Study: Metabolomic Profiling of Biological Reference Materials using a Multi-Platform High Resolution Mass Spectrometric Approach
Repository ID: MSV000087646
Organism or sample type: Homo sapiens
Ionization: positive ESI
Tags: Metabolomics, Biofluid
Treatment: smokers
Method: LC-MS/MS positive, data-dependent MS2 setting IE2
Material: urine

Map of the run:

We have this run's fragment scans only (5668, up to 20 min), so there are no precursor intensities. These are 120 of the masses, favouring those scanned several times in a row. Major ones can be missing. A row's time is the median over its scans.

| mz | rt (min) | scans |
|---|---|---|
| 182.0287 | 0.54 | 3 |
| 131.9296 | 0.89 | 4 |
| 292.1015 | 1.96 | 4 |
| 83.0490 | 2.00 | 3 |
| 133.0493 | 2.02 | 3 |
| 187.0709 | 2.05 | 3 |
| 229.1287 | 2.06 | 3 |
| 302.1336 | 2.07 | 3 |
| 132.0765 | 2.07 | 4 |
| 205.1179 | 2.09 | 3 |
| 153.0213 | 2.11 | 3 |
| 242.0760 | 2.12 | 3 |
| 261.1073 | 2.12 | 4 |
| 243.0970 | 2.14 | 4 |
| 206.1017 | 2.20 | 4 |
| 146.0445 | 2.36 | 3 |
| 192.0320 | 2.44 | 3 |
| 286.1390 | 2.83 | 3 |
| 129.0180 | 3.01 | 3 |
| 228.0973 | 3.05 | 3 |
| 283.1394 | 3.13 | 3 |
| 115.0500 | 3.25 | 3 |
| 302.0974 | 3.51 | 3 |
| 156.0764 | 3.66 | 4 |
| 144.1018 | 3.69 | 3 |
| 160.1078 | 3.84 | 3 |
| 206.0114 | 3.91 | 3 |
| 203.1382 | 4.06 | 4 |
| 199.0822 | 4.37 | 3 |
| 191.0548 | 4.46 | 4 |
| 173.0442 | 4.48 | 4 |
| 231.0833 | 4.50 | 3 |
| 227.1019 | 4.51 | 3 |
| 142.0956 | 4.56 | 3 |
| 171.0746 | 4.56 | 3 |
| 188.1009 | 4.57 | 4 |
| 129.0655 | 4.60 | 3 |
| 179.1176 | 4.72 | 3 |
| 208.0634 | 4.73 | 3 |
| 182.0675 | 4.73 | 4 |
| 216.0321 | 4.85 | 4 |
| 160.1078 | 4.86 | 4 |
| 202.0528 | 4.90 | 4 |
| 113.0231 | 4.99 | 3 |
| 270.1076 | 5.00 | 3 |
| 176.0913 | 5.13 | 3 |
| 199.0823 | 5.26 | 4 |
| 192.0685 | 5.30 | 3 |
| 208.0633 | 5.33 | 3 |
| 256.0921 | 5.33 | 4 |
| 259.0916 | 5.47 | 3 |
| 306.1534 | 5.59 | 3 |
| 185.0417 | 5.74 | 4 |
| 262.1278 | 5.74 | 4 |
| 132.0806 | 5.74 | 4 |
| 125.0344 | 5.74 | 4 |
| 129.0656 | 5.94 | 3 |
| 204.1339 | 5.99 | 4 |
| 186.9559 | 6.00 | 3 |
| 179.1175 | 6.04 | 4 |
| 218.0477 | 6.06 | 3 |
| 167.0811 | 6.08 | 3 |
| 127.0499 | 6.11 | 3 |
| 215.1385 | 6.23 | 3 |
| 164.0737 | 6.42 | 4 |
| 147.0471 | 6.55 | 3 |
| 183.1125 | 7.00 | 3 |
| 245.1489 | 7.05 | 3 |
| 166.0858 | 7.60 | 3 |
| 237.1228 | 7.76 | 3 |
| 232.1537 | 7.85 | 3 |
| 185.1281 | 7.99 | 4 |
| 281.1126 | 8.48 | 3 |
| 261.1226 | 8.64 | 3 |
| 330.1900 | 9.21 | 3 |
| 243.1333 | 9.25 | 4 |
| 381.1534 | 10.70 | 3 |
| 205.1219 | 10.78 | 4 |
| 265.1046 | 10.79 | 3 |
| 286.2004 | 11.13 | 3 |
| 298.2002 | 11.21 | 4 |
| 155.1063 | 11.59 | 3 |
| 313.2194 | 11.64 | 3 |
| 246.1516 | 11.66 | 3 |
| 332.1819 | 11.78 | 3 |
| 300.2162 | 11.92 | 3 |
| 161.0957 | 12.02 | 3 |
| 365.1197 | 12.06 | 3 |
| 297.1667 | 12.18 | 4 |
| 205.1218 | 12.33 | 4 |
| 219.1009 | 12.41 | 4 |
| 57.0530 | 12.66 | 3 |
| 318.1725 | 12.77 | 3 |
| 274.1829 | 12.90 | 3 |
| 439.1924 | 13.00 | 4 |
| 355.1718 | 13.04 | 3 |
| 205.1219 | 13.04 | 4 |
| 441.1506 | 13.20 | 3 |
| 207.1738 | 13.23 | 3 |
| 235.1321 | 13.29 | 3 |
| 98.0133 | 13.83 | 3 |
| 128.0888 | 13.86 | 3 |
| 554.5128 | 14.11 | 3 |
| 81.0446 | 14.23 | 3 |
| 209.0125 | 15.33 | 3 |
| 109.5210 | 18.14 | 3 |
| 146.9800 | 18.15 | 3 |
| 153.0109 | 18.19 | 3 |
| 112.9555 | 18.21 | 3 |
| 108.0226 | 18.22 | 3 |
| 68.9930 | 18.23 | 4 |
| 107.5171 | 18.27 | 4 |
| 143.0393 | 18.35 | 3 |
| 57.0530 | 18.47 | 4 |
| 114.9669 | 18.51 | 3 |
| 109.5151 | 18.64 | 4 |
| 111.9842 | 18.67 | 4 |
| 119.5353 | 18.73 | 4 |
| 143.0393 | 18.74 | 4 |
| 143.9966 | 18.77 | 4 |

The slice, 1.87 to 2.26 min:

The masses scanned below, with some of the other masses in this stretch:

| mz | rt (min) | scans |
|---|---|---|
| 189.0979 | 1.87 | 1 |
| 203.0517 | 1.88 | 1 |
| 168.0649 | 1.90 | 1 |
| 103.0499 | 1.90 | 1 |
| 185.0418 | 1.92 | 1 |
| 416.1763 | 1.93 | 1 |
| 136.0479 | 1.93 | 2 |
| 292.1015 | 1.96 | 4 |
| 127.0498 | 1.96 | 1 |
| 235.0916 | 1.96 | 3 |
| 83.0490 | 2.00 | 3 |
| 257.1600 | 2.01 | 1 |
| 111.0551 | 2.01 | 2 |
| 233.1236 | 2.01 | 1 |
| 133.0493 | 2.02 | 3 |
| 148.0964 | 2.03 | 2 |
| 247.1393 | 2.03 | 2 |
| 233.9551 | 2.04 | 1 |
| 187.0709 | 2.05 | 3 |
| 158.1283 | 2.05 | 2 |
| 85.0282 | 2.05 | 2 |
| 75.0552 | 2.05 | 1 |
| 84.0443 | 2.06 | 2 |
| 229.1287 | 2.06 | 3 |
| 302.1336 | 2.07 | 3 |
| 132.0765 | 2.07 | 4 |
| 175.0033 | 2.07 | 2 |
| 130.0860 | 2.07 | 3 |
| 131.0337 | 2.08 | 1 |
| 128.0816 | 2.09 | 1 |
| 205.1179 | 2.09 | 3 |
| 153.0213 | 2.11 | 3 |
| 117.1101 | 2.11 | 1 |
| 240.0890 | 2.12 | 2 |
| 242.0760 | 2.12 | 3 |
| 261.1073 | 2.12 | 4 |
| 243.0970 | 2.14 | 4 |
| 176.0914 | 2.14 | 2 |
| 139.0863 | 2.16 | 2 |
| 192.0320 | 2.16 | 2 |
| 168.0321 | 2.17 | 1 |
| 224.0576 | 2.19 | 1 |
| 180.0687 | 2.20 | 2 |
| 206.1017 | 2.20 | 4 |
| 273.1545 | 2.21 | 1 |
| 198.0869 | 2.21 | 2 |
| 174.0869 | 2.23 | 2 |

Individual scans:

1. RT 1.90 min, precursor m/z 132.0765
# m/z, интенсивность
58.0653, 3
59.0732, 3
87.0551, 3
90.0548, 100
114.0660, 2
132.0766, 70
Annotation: [M+H]+ of C4H9N3O2, probably Creatine, CN(CC(=O)O)C(=N)N. (p = 0.85). Likely class: Carboxylic acids and derivatives.
Possible structures for C4H9N3O2 [M+H]+ (probability): Creatine, CN(CC(=O)O)C(=N)N, p=85%; not listed, p=15%
Annotated peaks: m/z 90.0548 C3H8NO2+; m/z 132.0766 precursor

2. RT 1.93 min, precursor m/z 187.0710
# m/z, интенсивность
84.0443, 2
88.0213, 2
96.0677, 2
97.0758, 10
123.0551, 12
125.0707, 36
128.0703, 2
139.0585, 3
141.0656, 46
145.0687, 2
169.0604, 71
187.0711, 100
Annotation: Composition C7H11N2O4+; not identified further. (p = 1.00).
Annotated peaks: m/z 97.0758 C5H9N2+; m/z 123.0551 C6H7N2O+; m/z 125.0707 C6H9N2O+; m/z 141.0656 C6H9N2O2+; m/z 169.0604 C7H9N2O3+; m/z 187.0711 precursor

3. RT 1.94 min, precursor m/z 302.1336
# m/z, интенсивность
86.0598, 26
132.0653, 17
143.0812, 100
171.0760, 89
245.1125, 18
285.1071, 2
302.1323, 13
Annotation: [M+H]+ of C12H19N3O6; probably NCC(=O)N1CC(O)CC1C(=O)N1CC(O)CC1C(=O)O or a near isomer. (p = 0.72). Likely class: Carboxylic acids and derivatives.
Annotated peaks: m/z 86.0598 C4H8NO+; m/z 132.0653 C5H10NO3+; m/z 143.0812 C6H11N2O2+; m/z 171.0760 C7H11N2O3+; m/z 245.1125 C10H17N2O5+; m/z 302.1323 precursor

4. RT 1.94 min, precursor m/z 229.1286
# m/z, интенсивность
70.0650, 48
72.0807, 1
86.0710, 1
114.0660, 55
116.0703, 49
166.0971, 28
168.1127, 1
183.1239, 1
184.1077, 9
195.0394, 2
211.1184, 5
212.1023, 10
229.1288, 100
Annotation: [M+H]+, C9H16N4O3, CC1N=C(NCCCC(N)C(=O)O)NC1=O, N(delta)-(5-Methyl-4-oxo-2-imidazolin-2-yl)ornithine [level 2] Alternative with the same formula: Cc1[nH]c(NCCCC(N)C(=O)O)nc1O.
Annotated peaks: m/z 70.0650 C4H8N+; m/z 86.0710 C3H8N3+; m/z 114.0660 C4H8N3O+; m/z 116.0703 C5H10NO2+; m/z 166.0971 C8H12N3O+; m/z 183.1239 C8H15N4O+; m/z 184.1077 C8H14N3O2+; m/z 211.1184 C9H15N4O2+; m/z 212.1023 C9H14N3O3+; m/z 229.1288 precursor

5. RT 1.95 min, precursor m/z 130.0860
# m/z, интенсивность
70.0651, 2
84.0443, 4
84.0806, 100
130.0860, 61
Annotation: Likely formula C6H11NO2 ([M+H]+, ion C6H12NO2+). (p = 0.98). Likely class: Carboxylic acids and derivatives.
Possible structures for C6H11NO2 [M+H]+ (probability): Pipecolic acid, O=C(O)C1CCCCN1, p=15%; not listed, p=85%
Annotated peaks: m/z 84.0443 C4H6NO+; m/z 84.0806 C5H10N+; m/z 130.0860 precursor

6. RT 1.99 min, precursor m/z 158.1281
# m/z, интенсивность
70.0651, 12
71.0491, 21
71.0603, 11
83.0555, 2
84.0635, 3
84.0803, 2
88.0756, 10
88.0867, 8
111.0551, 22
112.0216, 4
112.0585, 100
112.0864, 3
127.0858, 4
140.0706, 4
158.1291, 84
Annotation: Composition C7H16N3O+; not identified further. This scan alone may not settle the call.

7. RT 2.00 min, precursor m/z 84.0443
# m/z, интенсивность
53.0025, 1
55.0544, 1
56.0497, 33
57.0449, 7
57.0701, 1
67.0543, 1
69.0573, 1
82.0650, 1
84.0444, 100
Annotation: Likely formula C4H5NO ([M+H]+, ion C4H6NO+). This scan alone may not settle the call. (p = 0.75).
Annotated peaks: m/z 56.0497 C3H6N+; m/z 84.0444 precursor

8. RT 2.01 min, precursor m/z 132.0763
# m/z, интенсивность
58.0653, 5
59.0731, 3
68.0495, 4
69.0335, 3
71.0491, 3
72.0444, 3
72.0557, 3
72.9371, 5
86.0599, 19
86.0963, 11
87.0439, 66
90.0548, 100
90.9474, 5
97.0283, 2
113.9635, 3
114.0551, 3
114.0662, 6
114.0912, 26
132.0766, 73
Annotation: Likely formula C4H9N3O2 ([M+H]+, ion C4H10N3O2+).

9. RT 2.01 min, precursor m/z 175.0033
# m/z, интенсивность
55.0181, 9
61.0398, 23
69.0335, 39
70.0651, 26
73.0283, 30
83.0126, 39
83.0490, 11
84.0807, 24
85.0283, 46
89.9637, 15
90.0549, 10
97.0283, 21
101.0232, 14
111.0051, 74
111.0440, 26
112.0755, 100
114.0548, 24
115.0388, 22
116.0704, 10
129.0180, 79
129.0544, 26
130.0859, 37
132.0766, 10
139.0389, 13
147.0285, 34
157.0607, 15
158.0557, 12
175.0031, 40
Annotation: Fragments with one fitting formula: 101.0232 C4H5O3+, 97.0283 C5H5O2+.

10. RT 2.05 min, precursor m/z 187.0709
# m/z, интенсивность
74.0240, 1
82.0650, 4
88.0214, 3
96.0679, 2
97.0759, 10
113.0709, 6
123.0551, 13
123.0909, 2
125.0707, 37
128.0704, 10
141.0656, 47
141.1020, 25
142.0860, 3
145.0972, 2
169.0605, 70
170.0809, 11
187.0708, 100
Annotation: Likely formula C7H10N2O4 ([M+H]+, ion C7H11N2O4+). (p = 0.95).
Annotated peaks: m/z 82.0650 C5H8N+; m/z 97.0759 C5H9N2+; m/z 113.0709 C5H9N2O+; m/z 123.0551 C6H7N2O+; m/z 125.0707 C6H9N2O+; m/z 128.0704 C6H10NO2+; m/z 141.0656 C6H9N2O2+; m/z 169.0605 C7H9N2O3+; m/z 187.0708 precursor

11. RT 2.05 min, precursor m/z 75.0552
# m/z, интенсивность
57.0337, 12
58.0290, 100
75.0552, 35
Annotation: Likely formula C2H6N2O ([M+H]+, ion C2H7N2O+). (p = 0.75).
Possible structures for C2H6N2O [M+H]+ (probability): Acethydrazide, CC(=O)NN, p=16%; Glycinamide, NCC(N)=O, p=6%; Methylurea, CNC(N)=O, p=4%; not listed, p=74%
Annotated peaks: m/z 58.0290 C2H4NO+; m/z 75.0552 precursor

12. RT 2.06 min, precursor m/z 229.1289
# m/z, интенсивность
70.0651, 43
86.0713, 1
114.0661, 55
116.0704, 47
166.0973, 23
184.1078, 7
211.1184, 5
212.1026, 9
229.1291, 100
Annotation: N(delta)-(5-Methyl-4-oxo-2-imidazolin-2-yl)ornithine, C9H16N4O3, [M+H]+, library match (level 2). SMILES CC1N=C(NCCCC(N)C(=O)O)NC1=O Ambiguous: Cc1[nH]c(NCCCC(N)C(=O)O)nc1O fits too.
Annotated peaks: m/z 70.0651 C4H8N+; m/z 86.0713 C3H8N3+; m/z 114.0661 C4H8N3O+; m/z 116.0704 C5H10NO2+; m/z 166.0973 C8H12N3O+; m/z 184.1078 C8H14N3O2+; m/z 211.1184 C9H15N4O2+; m/z 212.1026 C9H14N3O3+; m/z 229.1291 precursor

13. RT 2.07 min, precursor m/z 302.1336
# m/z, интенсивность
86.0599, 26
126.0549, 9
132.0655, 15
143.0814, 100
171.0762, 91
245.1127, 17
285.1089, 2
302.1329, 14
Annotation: [M+H]+ of C12H19N3O6; probably NCC(=O)N1CC(O)CC1C(=O)N1CC(O)CC1C(=O)O or a near isomer. (p = 0.72). Likely class: Carboxylic acids and derivatives.
Annotated peaks: m/z 86.0599 C4H8NO+; m/z 126.0549 C6H8NO2+; m/z 132.0655 C5H10NO3+; m/z 143.0814 C6H11N2O2+; m/z 171.0762 C7H11N2O3+; m/z 245.1127 C10H17N2O5+; m/z 302.1329 precursor

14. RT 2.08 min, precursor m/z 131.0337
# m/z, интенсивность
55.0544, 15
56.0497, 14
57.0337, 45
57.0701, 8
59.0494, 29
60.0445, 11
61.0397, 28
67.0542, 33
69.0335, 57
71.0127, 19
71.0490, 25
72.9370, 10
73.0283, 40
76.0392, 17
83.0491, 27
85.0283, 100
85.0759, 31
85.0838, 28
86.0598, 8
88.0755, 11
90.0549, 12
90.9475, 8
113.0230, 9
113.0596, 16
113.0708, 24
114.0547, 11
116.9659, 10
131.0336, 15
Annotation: Likely formula C5H6O4 ([M+H]+, ion C5H7O4+). (p = 0.76).
Annotated peaks: m/z 57.0337 C3H5O+; m/z 59.0494 C3H7O+; m/z 69.0335 C4H5O+; m/z 71.0127 C3H3O2+; m/z 73.0283 C3H5O2+; m/z 85.0283 C4H5O2+; m/z 113.0230 C5H5O3+; m/z 131.0336 precursor

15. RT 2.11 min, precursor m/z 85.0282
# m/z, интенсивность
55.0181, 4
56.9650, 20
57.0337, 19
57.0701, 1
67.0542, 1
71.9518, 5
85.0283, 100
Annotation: Composition C4H5O2+; not identified further. Possibly formed in the source.

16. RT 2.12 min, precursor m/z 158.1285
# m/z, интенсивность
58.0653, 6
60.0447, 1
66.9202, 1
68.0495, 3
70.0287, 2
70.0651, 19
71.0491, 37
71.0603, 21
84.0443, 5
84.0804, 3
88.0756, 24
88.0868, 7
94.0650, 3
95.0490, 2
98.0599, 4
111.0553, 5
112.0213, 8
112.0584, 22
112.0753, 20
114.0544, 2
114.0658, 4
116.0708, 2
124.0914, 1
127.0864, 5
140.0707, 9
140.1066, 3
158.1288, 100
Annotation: Likely formula C7H15N3O ([M+H]+, ion C7H16N3O+). (p = 0.82).
Annotated peaks: m/z 58.0653 C3H8N+; m/z 68.0495 C4H6N+; m/z 70.0287 C3H4NO+; m/z 70.0651 C4H8N+; m/z 71.0491 C4H7O+; m/z 71.0603 C3H7N2+; m/z 84.0443 C4H6NO+; m/z 84.0804 C5H10N+; m/z 88.0756 C4H10NO+; m/z 88.0868 C3H10N3+; m/z 94.0650 C6H8N+; m/z 98.0599 C5H8NO+; m/z 112.0753 C6H10NO+; m/z 127.0864 C6H11N2O+; m/z 158.1288 precursor

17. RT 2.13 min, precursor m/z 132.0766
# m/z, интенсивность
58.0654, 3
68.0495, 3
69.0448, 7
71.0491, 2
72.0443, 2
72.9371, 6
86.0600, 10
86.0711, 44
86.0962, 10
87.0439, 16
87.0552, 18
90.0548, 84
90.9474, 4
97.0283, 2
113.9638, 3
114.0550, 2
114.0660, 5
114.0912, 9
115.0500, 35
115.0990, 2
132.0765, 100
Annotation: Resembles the [M+H]+ spectrum of Glycocyamine (N=C(N)NCC(=O)O, m/z 118.0611); the precursor differs by +CH2. Formula C4H9N3O2, [M+H]+. Reads as one more CH2 (methylated form or homolog). The scaffold is a hypothesis.
Annotated peaks: m/z 58.0654 C3H8N+; m/z 69.0448 C3H5N2+; m/z 86.0711 C3H8N3+; m/z 87.0552 C3H7N2O+; m/z 90.0548 C3H8NO2+; m/z 114.0660 C4H8N3O+; m/z 115.0500 C4H7N2O2+; m/z 132.0765 precursor

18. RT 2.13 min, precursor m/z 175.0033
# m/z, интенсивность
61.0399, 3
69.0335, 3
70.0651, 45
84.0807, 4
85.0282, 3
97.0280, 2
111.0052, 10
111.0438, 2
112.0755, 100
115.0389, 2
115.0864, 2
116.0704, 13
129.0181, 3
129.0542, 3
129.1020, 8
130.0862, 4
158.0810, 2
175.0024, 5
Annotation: Not annotated.

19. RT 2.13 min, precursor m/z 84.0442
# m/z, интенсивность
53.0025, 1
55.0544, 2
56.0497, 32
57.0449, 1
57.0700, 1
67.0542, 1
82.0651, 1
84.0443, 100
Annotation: Likely formula C4H5NO ([M+H]+, ion C4H6NO+). (p = 0.80).
Annotated peaks: m/z 56.0497 C3H6N+; m/z 84.0443 precursor

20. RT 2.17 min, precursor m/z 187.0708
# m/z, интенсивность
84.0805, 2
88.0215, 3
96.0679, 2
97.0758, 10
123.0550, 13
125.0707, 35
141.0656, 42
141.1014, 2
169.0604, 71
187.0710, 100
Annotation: Likely formula C7H10N2O4 ([M+H]+, ion C7H11N2O4+). (p = 0.94).
Possible structures for C7H10N2O4 [M+H]+ (probability): 2,3-dihydroxy-3-(1-methylimidazol-4-yl)propanoic acid, Cn1cnc(C(O)C(O)C(=O)O)c1, p=45%; 2,3-dihydroxy-3-(3-methylimidazol-4-yl)propanoic acid, Cn1cncc1C(O)C(O)C(=O)O (in silico), p=6%; not listed, p=49%
Annotated peaks: m/z 97.0758 C5H9N2+; m/z 123.0550 C6H7N2O+; m/z 125.0707 C6H9N2O+; m/z 141.0656 C6H9N2O2+; m/z 169.0604 C7H9N2O3+; m/z 187.0710 precursor

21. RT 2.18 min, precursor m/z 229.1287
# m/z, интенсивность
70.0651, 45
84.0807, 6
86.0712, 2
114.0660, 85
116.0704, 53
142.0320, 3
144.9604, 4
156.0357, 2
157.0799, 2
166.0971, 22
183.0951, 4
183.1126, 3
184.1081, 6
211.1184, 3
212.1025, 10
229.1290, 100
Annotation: C9H16N4O3, seen as [M+H]+. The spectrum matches N(delta)-(5-Methyl-4-oxo-2-imidazolin-2-yl)ornithine, OC(=O)C(N)CCCNC1=NC(C)C(=O)N1 (MSI level 2). Ambiguous: Cc1[nH]c(NCCCC(N)C(=O)O)nc1O fits too. Class: Organic acids and derivatives / Carboxylic acids and derivatives.
Annotated peaks: m/z 70.0651 C4H8N+; m/z 86.0712 C3H8N3+; m/z 114.0660 C4H8N3O+; m/z 116.0704 C5H10NO2+; m/z 166.0971 C8H12N3O+; m/z 184.1081 C8H14N3O2+; m/z 211.1184 C9H15N4O2+; m/z 212.1025 C9H14N3O3+; m/z 229.1290 precursor

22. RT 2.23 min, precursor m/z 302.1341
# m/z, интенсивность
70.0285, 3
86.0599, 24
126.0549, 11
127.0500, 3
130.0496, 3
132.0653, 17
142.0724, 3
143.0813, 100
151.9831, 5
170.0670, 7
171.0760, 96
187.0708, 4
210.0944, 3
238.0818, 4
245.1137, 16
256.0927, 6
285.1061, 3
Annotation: [M+H]+ of C12H19N3O6; probably NCC(=O)N1CC(O)CC1C(=O)N1CC(O)CC1C(=O)O or a near isomer. (p = 0.71). Likely class: Carboxylic acids and derivatives.
Annotated peaks: m/z 86.0599 C4H8NO+; m/z 126.0549 C6H8NO2+; m/z 132.0653 C5H10NO3+; m/z 143.0813 C6H11N2O2+; m/z 171.0760 C7H11N2O3+; m/z 245.1137 C10H17N2O5+; m/z 256.0927 C10H14N3O5+

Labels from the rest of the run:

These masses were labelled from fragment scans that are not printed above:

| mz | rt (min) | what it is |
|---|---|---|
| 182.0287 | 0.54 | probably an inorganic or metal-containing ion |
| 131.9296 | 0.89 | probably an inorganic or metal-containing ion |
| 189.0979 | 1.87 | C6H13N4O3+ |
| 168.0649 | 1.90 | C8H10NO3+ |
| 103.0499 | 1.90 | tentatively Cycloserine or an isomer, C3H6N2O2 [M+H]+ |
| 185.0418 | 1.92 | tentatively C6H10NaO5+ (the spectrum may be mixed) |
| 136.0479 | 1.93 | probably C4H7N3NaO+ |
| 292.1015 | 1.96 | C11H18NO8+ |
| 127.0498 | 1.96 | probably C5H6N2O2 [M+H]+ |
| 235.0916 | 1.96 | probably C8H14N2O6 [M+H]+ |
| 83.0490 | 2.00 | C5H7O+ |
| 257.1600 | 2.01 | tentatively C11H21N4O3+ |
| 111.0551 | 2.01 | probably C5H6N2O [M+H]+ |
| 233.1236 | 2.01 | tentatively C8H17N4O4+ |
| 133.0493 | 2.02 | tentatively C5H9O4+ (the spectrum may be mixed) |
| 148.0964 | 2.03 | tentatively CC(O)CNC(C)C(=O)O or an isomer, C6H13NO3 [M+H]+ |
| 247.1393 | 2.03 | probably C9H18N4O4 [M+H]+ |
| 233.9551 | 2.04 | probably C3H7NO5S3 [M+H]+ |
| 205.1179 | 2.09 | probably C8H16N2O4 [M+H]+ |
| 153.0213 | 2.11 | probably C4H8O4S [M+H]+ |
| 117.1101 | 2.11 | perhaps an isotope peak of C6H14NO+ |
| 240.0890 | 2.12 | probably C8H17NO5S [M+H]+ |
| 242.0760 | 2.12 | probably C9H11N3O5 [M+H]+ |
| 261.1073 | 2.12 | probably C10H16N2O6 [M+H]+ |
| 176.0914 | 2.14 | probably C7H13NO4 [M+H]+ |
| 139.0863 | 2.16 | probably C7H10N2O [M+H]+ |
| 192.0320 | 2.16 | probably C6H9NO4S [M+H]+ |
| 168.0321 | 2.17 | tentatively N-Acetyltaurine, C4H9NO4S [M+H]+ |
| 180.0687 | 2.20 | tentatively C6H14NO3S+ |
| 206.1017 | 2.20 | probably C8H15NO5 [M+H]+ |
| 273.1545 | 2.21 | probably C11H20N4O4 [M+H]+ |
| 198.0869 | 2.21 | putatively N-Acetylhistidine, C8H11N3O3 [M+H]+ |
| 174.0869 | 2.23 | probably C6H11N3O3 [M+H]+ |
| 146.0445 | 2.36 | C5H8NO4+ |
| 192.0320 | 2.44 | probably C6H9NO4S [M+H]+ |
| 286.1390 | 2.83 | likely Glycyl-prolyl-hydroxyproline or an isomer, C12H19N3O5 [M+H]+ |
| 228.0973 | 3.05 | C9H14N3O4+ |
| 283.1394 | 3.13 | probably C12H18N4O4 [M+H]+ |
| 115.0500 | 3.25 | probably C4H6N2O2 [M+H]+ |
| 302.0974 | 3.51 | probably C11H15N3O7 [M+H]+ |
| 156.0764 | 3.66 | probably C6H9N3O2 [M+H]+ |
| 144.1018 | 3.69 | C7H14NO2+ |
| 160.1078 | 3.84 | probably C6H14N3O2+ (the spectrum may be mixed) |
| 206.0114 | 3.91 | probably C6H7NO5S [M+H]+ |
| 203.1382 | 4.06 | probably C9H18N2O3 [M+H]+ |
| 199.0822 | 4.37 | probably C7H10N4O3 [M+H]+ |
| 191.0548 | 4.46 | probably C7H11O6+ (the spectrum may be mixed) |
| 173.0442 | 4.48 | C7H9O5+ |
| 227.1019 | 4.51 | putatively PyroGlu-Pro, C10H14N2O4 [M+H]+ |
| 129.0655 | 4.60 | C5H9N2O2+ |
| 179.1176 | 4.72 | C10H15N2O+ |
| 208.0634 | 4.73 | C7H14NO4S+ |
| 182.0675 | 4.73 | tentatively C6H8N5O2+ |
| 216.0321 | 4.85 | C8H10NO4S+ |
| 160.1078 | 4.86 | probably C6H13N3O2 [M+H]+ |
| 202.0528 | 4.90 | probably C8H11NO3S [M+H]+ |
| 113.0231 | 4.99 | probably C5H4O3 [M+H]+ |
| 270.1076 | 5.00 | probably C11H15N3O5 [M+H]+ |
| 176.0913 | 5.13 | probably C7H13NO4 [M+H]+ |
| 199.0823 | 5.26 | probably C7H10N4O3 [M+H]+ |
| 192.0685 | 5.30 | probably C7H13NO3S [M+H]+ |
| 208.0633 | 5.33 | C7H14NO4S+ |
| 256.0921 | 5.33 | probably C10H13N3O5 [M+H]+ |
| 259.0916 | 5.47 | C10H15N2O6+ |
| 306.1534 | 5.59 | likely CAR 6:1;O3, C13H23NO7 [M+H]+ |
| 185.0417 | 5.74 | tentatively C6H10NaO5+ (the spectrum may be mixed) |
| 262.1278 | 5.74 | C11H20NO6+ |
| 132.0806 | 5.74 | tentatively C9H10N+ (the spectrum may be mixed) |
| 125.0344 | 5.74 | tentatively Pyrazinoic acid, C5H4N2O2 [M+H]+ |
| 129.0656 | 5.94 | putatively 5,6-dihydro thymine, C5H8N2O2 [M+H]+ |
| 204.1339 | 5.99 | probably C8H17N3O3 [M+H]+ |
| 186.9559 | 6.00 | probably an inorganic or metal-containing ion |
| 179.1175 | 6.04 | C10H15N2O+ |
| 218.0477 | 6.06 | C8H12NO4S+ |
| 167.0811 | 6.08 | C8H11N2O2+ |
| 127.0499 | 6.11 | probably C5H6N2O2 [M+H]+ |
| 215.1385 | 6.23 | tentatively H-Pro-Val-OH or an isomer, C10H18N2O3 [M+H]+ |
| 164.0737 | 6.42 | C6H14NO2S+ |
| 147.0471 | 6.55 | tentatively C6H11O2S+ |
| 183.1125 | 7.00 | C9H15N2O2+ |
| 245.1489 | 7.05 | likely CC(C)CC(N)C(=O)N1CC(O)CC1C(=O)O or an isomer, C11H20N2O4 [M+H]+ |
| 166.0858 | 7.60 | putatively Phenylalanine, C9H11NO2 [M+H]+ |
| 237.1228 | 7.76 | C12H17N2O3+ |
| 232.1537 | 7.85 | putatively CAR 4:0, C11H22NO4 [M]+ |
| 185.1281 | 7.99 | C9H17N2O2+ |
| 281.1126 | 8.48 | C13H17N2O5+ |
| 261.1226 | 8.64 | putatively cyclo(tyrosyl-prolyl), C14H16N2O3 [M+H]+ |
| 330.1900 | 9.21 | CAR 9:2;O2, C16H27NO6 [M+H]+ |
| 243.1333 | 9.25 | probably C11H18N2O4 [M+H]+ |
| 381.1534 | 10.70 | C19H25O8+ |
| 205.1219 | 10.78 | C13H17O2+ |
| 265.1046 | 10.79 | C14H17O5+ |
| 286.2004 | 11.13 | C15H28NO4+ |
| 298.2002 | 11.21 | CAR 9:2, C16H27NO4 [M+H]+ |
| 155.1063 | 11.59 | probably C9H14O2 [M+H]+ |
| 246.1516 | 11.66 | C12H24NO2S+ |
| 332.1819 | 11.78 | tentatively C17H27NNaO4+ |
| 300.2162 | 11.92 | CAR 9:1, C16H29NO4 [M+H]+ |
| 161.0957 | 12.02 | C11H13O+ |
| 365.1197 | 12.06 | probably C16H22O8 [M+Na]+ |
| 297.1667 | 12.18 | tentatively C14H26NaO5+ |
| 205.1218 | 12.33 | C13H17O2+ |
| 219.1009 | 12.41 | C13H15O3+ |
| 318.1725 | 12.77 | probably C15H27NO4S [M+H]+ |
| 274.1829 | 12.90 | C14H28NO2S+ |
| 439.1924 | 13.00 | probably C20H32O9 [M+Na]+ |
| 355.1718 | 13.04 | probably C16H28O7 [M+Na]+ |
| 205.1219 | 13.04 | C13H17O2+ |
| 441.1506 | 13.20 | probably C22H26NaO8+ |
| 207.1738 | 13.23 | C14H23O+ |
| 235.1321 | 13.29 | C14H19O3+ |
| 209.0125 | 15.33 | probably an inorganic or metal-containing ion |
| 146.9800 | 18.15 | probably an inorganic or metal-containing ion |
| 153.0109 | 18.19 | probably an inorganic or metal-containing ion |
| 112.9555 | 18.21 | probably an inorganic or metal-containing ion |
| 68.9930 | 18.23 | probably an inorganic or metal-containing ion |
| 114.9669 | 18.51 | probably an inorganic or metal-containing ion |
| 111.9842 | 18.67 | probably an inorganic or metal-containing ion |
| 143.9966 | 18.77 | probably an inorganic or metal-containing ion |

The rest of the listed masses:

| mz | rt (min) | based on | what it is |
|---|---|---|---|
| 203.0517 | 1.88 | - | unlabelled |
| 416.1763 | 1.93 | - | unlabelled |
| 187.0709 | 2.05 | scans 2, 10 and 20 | probably C7H10N2O4 [M+H]+ |
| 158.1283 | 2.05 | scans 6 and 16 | probably C7H15N3O [M+H]+ |
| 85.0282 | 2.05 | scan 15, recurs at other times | probably C4H5O2+ (perhaps background, or a peak's tail) |
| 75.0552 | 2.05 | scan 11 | probably C2H6N2O [M+H]+ |
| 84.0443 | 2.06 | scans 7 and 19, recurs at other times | probably C4H5NO [M+H]+ (perhaps background, or a peak's tail) |
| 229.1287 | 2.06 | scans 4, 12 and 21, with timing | putatively N(delta)-(5-Methyl-4-oxo-2-imidazolin-2-yl)ornithine or an isomer, C9H16N4O3 [M+H]+, though it may just be [M+H-H2O]+ of the molecule that gives 247.1393 (C9H18N4O4) |
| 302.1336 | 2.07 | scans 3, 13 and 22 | likely NCC(=O)N1CC(O)CC1C(=O)N1CC(O)CC1C(=O)O or an isomer, C12H19N3O6 [M+H]+ |
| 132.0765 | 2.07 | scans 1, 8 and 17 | likely Creatine, C4H9N3O2 [M+H]+ |
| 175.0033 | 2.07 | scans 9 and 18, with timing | probably [M+Na]+ of the molecule that gives 153.0213 (C4H8O4S) |
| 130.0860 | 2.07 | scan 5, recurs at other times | probably C6H11NO2 [M+H]+ (perhaps background, or a peak's tail) |
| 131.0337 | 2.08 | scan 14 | probably C5H6O4 [M+H]+ |
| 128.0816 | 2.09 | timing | probably [M+NH4]+ of the molecule that gives 111.0551 (C5H6N2O) |
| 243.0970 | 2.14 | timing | probably [M+H-H2O]+ of the molecule that gives 261.1073 (C10H16N2O6) |
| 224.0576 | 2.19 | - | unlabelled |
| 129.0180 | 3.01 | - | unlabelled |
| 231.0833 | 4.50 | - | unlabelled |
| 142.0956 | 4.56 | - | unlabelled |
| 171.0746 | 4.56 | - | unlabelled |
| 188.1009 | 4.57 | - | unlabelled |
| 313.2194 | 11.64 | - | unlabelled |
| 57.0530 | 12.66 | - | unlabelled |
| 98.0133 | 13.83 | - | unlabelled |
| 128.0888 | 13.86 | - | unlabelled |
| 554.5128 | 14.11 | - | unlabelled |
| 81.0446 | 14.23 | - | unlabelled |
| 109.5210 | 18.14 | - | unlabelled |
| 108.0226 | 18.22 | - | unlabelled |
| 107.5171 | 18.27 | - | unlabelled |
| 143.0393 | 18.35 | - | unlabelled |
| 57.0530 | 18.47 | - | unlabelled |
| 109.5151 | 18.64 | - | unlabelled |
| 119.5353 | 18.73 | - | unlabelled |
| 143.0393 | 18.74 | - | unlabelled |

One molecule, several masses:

- At 2.01 min, 2 masses probably come from one molecule, C5H6N2O: 111.0551 [M+H]+ and 128.0816 [M+NH4]+.
- At 2.11 min, 2 masses probably come from one molecule, C4H8O4S: 153.0213 [M+H]+ and 175.0033 [M+Na]+.
- At 2.12 min, 2 masses probably come from one molecule, C10H16N2O6: 261.1073 [M+H]+ and 243.0970 [M+H-H2O]+.